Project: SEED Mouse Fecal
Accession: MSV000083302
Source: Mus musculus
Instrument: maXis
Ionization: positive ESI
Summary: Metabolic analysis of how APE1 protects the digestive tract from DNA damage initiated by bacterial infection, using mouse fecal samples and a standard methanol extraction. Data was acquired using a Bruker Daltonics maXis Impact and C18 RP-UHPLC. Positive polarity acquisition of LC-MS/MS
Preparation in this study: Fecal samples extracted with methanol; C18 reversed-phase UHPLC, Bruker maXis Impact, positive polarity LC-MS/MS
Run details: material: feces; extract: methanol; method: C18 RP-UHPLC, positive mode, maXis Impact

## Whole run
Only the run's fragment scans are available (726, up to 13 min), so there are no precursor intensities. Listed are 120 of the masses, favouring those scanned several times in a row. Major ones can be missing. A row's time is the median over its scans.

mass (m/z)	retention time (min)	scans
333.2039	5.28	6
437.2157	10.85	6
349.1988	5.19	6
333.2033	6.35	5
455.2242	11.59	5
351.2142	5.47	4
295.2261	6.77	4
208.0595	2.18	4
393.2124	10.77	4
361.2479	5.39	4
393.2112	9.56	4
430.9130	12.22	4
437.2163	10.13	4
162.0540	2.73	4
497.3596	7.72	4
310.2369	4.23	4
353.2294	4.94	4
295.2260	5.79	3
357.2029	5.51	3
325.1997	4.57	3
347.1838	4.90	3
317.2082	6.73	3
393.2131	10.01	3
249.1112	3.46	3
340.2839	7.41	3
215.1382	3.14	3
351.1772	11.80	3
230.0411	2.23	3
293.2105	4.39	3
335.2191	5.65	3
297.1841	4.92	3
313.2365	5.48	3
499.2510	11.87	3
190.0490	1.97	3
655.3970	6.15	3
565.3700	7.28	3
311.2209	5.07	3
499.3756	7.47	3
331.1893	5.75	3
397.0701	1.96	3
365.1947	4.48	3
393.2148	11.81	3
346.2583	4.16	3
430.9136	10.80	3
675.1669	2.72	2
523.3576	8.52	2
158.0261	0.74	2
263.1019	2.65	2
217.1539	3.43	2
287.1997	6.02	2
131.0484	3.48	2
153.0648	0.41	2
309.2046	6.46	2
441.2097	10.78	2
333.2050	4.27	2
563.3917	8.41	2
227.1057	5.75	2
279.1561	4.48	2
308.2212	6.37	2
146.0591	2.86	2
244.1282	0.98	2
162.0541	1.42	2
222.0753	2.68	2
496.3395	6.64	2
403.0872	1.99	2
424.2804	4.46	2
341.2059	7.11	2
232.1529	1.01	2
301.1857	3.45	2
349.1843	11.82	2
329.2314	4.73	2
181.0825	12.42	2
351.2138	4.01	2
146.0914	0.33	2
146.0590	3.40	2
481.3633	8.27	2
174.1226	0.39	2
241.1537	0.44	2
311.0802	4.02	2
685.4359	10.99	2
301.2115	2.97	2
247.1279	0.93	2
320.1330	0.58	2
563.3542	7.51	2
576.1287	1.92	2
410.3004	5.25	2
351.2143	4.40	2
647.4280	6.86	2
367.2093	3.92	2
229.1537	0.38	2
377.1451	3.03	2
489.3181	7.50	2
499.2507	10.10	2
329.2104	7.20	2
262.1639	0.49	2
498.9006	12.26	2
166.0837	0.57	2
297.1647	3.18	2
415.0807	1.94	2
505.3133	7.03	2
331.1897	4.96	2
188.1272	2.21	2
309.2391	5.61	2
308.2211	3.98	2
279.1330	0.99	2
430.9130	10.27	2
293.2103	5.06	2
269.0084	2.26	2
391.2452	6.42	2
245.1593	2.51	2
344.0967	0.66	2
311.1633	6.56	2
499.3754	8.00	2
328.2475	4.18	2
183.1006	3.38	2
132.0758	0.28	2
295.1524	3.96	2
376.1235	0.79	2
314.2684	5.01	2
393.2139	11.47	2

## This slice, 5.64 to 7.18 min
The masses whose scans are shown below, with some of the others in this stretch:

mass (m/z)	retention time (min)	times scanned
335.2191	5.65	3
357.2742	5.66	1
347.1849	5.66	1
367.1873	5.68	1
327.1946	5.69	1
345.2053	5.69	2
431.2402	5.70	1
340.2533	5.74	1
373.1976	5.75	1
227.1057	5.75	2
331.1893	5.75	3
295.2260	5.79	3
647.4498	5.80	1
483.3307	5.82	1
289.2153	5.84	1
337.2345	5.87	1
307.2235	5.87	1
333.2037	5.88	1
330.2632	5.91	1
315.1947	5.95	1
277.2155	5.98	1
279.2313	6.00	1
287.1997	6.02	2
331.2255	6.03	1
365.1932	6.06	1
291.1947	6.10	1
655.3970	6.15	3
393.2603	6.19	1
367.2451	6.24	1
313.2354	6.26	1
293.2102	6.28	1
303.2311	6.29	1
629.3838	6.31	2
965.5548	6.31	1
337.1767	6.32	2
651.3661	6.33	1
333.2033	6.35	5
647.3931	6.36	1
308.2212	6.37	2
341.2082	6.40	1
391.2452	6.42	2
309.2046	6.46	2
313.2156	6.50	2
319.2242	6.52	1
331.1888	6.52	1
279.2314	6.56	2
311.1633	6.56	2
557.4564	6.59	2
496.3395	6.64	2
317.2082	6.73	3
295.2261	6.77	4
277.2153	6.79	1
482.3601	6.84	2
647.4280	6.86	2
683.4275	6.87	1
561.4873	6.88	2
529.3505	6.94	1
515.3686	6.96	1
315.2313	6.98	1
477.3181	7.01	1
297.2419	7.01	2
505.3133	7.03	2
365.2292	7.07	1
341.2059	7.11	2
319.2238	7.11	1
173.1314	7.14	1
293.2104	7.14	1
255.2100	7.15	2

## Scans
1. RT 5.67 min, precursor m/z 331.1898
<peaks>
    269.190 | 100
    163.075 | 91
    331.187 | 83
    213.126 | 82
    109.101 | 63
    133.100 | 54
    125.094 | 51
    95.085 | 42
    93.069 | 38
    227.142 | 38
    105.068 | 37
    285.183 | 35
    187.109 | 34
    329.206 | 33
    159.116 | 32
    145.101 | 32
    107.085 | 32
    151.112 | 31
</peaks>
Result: Fragment formulas: 269.190 C19H25O+, 213.126 C15H17O+, 163.075 C10H11O2+. C20H27O4+; most likely C20H26O4 as [M+H]+. No structure assigned.

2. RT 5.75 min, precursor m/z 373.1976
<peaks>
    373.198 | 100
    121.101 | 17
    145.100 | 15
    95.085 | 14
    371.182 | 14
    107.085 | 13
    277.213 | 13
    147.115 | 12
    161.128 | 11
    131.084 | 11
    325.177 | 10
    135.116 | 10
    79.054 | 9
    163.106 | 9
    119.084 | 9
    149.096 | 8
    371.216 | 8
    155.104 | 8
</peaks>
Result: C20H30NaO5+; most likely C20H30O5 as [M+Na]+. No structure assigned.
Structure candidates for C20H30O5 [M+Na]+, most likely first:
- Andrographolide, C=C1CCC2C(C)(CO)C(O)CCC2(C)C1CC=C1C(=O)OCC1O, p=28%
- CC1C(=O)C23CCC4C(C)(C(=O)O)CCCC4(C)C2(O)CC(O)C1C3, p=4%
- none of these, p=68%

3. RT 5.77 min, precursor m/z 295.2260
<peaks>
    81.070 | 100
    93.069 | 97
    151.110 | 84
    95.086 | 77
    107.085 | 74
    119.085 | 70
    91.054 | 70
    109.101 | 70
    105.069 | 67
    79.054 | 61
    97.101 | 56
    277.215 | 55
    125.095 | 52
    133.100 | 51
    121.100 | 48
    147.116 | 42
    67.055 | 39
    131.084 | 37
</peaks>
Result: Ion formula C18H31O3+; adduct and structure open. Likely class: Fatty Acyls.

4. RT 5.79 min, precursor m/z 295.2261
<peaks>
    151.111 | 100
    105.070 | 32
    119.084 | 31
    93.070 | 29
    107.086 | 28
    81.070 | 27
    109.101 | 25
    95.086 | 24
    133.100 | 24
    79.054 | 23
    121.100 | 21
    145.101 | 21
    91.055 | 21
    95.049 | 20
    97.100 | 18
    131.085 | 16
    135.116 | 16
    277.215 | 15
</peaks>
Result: Ion formula C18H31O3+; adduct and structure open. Likely class: Fatty Acyls.

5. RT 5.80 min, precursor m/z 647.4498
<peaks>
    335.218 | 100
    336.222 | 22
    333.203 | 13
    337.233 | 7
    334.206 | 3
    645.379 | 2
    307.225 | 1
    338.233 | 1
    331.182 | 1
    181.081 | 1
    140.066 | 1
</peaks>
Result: Ion formula probably C36H64NaO8+.

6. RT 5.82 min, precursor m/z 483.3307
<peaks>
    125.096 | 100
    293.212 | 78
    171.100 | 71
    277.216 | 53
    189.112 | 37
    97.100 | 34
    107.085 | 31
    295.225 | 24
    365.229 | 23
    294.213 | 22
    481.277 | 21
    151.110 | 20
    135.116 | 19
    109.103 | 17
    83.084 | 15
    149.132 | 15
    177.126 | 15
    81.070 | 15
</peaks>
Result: Low-mass fragments fit 149.132 C11H17+, 135.116 C10H15+, 125.096 C8H13O+, 107.085 C8H11+, 97.100 C7H13+.

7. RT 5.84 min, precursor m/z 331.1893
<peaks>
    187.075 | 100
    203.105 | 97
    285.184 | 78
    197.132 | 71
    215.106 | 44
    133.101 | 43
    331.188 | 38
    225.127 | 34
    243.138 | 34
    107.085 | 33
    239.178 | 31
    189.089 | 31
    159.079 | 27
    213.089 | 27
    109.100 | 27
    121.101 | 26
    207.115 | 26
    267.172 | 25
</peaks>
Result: C20H27O4+; most likely C20H26O4 as [M+H]+. No structure assigned.
Structure candidates for C20H26O4 [M+H]+, most likely first:
- Carnosol, CC(C)c1cc2c(c(O)c1O)C13CCCC(C)(C)C1CC2OC3=O, p=48%
- 15-Hydroxy-7-oxodehydroabietic acid, CC(C)(O)c1ccc2c(c1)C(=O)CC1C(C)(C(=O)O)CCCC21C, p=6%
- CC(C)C1=CC(=O)C2=C(CCC3C(C)(C(=O)O)CCCC23C)C1=O, p=5%
- CC(C)c1cc2c(cc1O)C(=O)CC1C(C)(C(=O)O)CCCC21C, p=4%
- none of these, p=37%

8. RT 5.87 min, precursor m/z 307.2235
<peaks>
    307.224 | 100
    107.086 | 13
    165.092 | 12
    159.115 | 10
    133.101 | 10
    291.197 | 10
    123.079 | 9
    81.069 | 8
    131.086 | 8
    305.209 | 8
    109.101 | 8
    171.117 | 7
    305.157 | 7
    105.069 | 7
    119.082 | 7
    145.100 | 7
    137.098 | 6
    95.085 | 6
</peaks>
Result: Low-mass fragments fit 109.101 C8H13+, 107.086 C8H11+, 105.069 C8H9+, 95.085 C7H11+, 81.069 C6H9+.

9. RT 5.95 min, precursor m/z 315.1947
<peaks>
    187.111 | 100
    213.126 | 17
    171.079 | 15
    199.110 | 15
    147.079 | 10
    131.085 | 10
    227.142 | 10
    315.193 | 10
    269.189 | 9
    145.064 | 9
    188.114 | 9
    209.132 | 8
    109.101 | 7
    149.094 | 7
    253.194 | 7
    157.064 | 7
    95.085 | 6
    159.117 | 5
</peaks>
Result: Level 3: C20H26O3 | [M+H]+ | 1,4a-dimethyl-9-oxo-7-propan-2-yl-3,4,10,10a-tetrahydro-2H-phenanthrene-1-carboxylic acid or isomer | C1(=O)CC2C(C)(C(=O)O)CCCC2(C)c2ccc(C(C)C)cc21. Class: Prenol lipids.

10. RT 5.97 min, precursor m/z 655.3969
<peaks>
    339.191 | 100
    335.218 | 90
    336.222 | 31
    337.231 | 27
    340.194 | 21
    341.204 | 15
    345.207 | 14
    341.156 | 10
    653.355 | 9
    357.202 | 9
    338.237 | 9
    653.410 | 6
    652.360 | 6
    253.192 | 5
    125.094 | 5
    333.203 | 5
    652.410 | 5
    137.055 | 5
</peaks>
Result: Ion formula probably C40H56NaO6+. This scan alone may not settle the call.

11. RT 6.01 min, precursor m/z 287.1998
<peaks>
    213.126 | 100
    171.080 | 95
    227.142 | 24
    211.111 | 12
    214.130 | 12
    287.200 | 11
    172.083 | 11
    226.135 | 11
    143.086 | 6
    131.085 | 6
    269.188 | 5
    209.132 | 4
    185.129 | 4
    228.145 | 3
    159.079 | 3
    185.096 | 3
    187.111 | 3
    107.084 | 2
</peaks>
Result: Ion formula C19H27O2+; adduct and structure open.

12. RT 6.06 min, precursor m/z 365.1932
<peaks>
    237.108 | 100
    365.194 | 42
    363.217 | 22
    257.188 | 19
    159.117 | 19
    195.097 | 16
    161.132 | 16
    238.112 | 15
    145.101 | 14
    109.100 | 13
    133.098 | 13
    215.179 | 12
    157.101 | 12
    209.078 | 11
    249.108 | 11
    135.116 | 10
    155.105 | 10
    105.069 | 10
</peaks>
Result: Low-mass fragments fit 161.132 C12H17+, 159.117 C12H15+, 145.101 C11H13+, 135.116 C10H15+, 109.100 C8H13+.

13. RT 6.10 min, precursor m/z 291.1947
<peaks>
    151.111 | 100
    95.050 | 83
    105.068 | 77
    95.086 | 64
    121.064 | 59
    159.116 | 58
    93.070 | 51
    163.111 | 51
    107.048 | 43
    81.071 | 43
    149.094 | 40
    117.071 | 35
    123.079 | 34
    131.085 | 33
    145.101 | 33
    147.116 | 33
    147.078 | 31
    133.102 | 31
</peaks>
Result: Ion formula C18H27O3+; adduct and structure open.

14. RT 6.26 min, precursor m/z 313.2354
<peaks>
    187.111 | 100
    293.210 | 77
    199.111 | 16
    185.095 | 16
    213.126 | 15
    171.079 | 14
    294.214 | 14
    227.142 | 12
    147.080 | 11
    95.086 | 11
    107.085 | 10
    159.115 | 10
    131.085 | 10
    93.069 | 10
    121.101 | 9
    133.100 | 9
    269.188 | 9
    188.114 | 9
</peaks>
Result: C18H33O4+; most likely C18H32O4 as [M+H]+. No structure assigned. Some main peaks are unassigned, so the spectrum may be mixed.

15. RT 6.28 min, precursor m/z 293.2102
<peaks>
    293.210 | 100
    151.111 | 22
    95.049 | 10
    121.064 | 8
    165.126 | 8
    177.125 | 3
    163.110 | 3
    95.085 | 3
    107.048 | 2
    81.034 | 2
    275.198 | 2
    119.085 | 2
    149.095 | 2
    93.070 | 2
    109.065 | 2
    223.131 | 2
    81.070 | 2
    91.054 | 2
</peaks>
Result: Assigned ions: 151.111 C10H15O+, 95.049 C6H7O+. Ion formula C18H29O3+; adduct and structure open.

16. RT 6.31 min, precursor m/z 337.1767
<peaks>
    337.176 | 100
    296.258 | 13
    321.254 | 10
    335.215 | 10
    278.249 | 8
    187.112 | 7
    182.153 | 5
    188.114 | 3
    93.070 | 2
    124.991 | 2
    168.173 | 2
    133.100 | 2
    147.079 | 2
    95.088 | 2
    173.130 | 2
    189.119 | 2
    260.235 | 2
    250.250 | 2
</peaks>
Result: Ion formula C20H26NaO3+; adduct and structure open. Another ion of the same compound would help confirm this.

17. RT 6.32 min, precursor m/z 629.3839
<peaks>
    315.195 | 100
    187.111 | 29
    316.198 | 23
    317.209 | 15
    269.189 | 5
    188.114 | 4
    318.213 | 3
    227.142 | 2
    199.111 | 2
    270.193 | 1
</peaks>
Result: Ion formula C40H53O6+; adduct and structure open. Likely class: Prenol lipids.

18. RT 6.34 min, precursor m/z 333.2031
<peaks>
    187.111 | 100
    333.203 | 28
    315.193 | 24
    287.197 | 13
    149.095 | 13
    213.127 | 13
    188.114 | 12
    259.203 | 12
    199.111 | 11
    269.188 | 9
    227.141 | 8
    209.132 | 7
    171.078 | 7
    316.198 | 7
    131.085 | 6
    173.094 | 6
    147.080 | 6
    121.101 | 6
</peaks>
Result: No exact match. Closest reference: 1,4a-dimethyl-9-oxo-7-propan-2-yl-3,4,10,10a-tetrahydro-2H-phenanthrene-1-carboxylic acid, CC(C)c1ccc2c(c1)C(=O)CC1C(C)(C(=O)O)CCCC21C ([M+H]+ 315.1955), shifted by +18.0106 (+H2O). Ion formula C20H29O4+. The link is tentative.

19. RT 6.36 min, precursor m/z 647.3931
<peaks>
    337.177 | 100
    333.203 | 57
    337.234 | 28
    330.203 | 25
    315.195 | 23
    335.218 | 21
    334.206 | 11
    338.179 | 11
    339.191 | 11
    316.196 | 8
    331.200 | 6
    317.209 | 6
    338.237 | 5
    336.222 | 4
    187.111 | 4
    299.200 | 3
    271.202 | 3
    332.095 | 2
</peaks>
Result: Ion formula probably C40H55O7+. Another ion of the same compound would help confirm this.

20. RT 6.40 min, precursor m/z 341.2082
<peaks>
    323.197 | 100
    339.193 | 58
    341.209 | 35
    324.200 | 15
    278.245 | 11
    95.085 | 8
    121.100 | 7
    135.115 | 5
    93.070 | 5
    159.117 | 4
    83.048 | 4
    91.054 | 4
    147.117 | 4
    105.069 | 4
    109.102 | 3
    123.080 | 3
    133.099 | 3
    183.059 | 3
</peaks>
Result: Neutral losses: H2O to 323.197. C20H30NaO3+; most likely C20H30O3 as [M+Na]+. No structure assigned. This scan alone may not settle the call.

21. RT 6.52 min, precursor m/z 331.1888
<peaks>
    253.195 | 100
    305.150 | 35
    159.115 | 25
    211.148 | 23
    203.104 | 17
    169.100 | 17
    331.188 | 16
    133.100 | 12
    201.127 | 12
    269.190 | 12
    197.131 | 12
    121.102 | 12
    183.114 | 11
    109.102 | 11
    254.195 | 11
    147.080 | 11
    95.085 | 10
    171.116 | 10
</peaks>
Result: Assigned ions: 253.195 C19H25+, 211.148 C16H19+, 159.115 C12H15+. Ion formula probably C20H27O4+.

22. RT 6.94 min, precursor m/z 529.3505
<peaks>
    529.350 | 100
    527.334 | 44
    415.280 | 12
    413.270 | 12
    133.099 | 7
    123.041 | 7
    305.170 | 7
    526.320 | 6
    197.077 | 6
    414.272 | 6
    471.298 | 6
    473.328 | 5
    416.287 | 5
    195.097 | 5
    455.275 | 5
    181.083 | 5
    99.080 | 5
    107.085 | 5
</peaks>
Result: Ion formula probably C30H50NaO6+. This scan alone may not settle the call.

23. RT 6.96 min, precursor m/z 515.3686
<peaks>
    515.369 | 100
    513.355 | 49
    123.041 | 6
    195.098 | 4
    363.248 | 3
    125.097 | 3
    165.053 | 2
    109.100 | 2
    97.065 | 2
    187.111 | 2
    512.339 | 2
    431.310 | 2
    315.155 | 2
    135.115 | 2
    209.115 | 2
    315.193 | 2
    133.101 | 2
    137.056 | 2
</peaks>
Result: Assigned product ions: 363.248 C20H36NaO4+, 195.098 C9H16NaO3+, 123.041 C5H8NaO2+. Ion formula probably C30H52NaO5+.

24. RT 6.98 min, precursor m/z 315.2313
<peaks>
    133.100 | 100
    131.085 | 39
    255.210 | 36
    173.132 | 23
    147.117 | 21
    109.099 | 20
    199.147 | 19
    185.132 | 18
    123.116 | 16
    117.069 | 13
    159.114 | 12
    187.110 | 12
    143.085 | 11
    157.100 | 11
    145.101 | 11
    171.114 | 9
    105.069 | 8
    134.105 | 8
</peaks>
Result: Neutral losses: C2H4O2 to 255.210. [M+H]+ of C21H30O2; best candidate, uncertain: Methyl dehydroabietate, COC(=O)C1(C)CCCC2(C)c3ccc(C(C)C)cc3CCC12.
Structure candidates for C21H30O2 [M+H]+, most likely first:
- Methyl dehydroabietate, COC(=O)C1(C)CCCC2(C)c3ccc(C(C)C)cc3CCC12, p=63%
- COC(=O)C1(C)CCCC(C)=C1CCc1cccc(C(C)C)c1, p=7%
- none of these, p=30%

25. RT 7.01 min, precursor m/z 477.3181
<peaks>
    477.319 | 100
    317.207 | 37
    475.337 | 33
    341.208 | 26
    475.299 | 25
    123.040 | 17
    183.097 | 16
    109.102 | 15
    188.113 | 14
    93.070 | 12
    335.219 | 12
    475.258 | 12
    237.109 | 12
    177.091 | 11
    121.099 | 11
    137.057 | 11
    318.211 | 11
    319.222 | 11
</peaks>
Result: Low-mass fragments fit 93.070 C7H9+.

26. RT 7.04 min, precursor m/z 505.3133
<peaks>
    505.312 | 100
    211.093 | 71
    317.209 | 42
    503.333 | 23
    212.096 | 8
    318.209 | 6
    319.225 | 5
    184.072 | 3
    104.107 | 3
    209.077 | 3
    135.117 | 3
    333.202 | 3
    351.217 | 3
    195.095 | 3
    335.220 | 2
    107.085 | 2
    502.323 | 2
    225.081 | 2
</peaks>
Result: Assigned product ions: 319.225 C20H31O3+, 211.093 C9H16NaO4+. Ion formula probably C27H46NaO7+.

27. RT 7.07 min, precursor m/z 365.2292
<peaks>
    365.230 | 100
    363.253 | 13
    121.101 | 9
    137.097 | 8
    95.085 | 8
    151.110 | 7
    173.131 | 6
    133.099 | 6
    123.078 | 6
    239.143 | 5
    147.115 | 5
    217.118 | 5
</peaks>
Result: Ion formula probably C19H34NaO5+. Another ion of the same compound would help confirm this.

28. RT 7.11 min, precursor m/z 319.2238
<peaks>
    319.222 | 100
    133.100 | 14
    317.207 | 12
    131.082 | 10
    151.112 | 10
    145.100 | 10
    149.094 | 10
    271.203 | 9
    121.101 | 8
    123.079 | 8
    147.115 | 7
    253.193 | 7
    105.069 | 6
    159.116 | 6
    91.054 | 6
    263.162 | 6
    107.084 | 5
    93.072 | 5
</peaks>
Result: Ion formula probably C18H32NaO3+.

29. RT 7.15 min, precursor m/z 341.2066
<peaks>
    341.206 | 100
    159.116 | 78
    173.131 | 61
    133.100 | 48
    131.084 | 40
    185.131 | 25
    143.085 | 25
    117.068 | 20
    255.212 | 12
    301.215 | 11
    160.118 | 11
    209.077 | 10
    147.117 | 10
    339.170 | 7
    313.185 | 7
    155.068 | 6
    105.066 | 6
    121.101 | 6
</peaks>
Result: Ion formula probably C20H30NaO3+. The call may need more than this one scan.

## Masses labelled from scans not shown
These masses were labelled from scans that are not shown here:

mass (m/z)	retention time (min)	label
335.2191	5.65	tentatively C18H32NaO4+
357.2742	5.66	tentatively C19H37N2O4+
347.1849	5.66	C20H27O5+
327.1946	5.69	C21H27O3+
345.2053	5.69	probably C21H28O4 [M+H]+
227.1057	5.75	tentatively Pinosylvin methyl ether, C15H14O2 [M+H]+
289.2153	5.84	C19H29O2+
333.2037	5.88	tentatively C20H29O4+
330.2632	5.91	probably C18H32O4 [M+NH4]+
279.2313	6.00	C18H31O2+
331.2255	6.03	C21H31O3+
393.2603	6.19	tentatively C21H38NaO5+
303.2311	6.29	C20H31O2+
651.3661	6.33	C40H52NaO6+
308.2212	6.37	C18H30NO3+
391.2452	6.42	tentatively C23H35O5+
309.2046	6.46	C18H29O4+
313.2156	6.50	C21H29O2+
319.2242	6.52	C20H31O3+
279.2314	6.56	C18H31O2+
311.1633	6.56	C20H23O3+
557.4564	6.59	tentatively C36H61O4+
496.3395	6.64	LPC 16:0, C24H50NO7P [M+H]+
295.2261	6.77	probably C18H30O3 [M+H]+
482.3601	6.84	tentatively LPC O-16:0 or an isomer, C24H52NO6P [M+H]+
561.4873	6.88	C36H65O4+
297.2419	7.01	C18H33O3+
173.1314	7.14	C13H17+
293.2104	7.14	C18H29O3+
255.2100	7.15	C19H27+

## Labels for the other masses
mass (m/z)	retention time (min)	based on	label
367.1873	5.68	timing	probably [M+Na]+ of the molecule that gives 345.2053 (C21H28O4)
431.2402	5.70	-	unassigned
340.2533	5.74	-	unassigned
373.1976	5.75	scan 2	probably C20H30O5 [M+Na]+
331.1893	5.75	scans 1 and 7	probably C20H26O4 [M+H]+
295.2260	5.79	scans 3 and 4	C18H31O3+
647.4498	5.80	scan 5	tentatively C36H64NaO8+
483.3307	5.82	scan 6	unassigned
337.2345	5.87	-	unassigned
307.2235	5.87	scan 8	unassigned
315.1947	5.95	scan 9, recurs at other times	tentatively 1,4a-dimethyl-9-oxo-7-propan-2-yl-3,4,10,10a-tetrahydro-2H-phenanthrene-1-carboxylic acid or an isomer, C20H26O3 [M+H]+ (perhaps background, or a peak's tail)
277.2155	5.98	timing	probably [M+H-2H2O]+ of the molecule that gives 330.2632 (C18H32O4)
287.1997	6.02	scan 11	C19H27O2+
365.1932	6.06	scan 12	unassigned
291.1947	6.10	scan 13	C18H27O3+
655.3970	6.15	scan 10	tentatively C40H56NaO6+
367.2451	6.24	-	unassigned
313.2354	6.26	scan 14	probably C18H32O4 [M+H]+ (the spectrum may be mixed)
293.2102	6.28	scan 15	C18H29O3+
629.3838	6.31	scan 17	C40H53O6+
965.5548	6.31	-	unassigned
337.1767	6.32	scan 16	probably C20H26NaO3+
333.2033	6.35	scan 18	C20H29O4+
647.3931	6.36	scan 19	tentatively C40H55O7+
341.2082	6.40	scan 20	probably C20H30O3 [M+Na]+
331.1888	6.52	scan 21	tentatively C20H27O4+
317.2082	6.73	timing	probably [M+Na]+ of the molecule that gives 295.2261 (C18H30O3)
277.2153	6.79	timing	probably [M+H-H2O]+ of the molecule that gives 295.2261 (C18H30O3)
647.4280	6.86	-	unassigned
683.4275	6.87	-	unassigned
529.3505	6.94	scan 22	tentatively C30H50NaO6+
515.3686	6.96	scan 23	tentatively C30H52NaO5+
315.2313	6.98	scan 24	tentatively Methyl dehydroabietate, C21H30O2 [M+H]+
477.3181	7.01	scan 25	unassigned
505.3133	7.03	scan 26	tentatively C27H46NaO7+
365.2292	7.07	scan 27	tentatively C19H34NaO5+
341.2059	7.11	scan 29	tentatively C20H30NaO3+
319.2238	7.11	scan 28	tentatively C18H32NaO3+

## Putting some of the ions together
- At 5.69 min, 2 masses probably come from one molecule, C21H28O4: 345.2053 [M+H]+ and 367.1873 [M+Na]+.
- At 5.91 min, 2 masses probably come from one molecule, C18H32O4: 330.2632 [M+NH4]+ and 277.2155 [M+H-2H2O]+.
- At 6.77 min, 3 masses probably come from one molecule, C18H30O3: 295.2261 [M+H]+, 317.2082 [M+Na]+ and 277.2153 [M+H-H2O]+.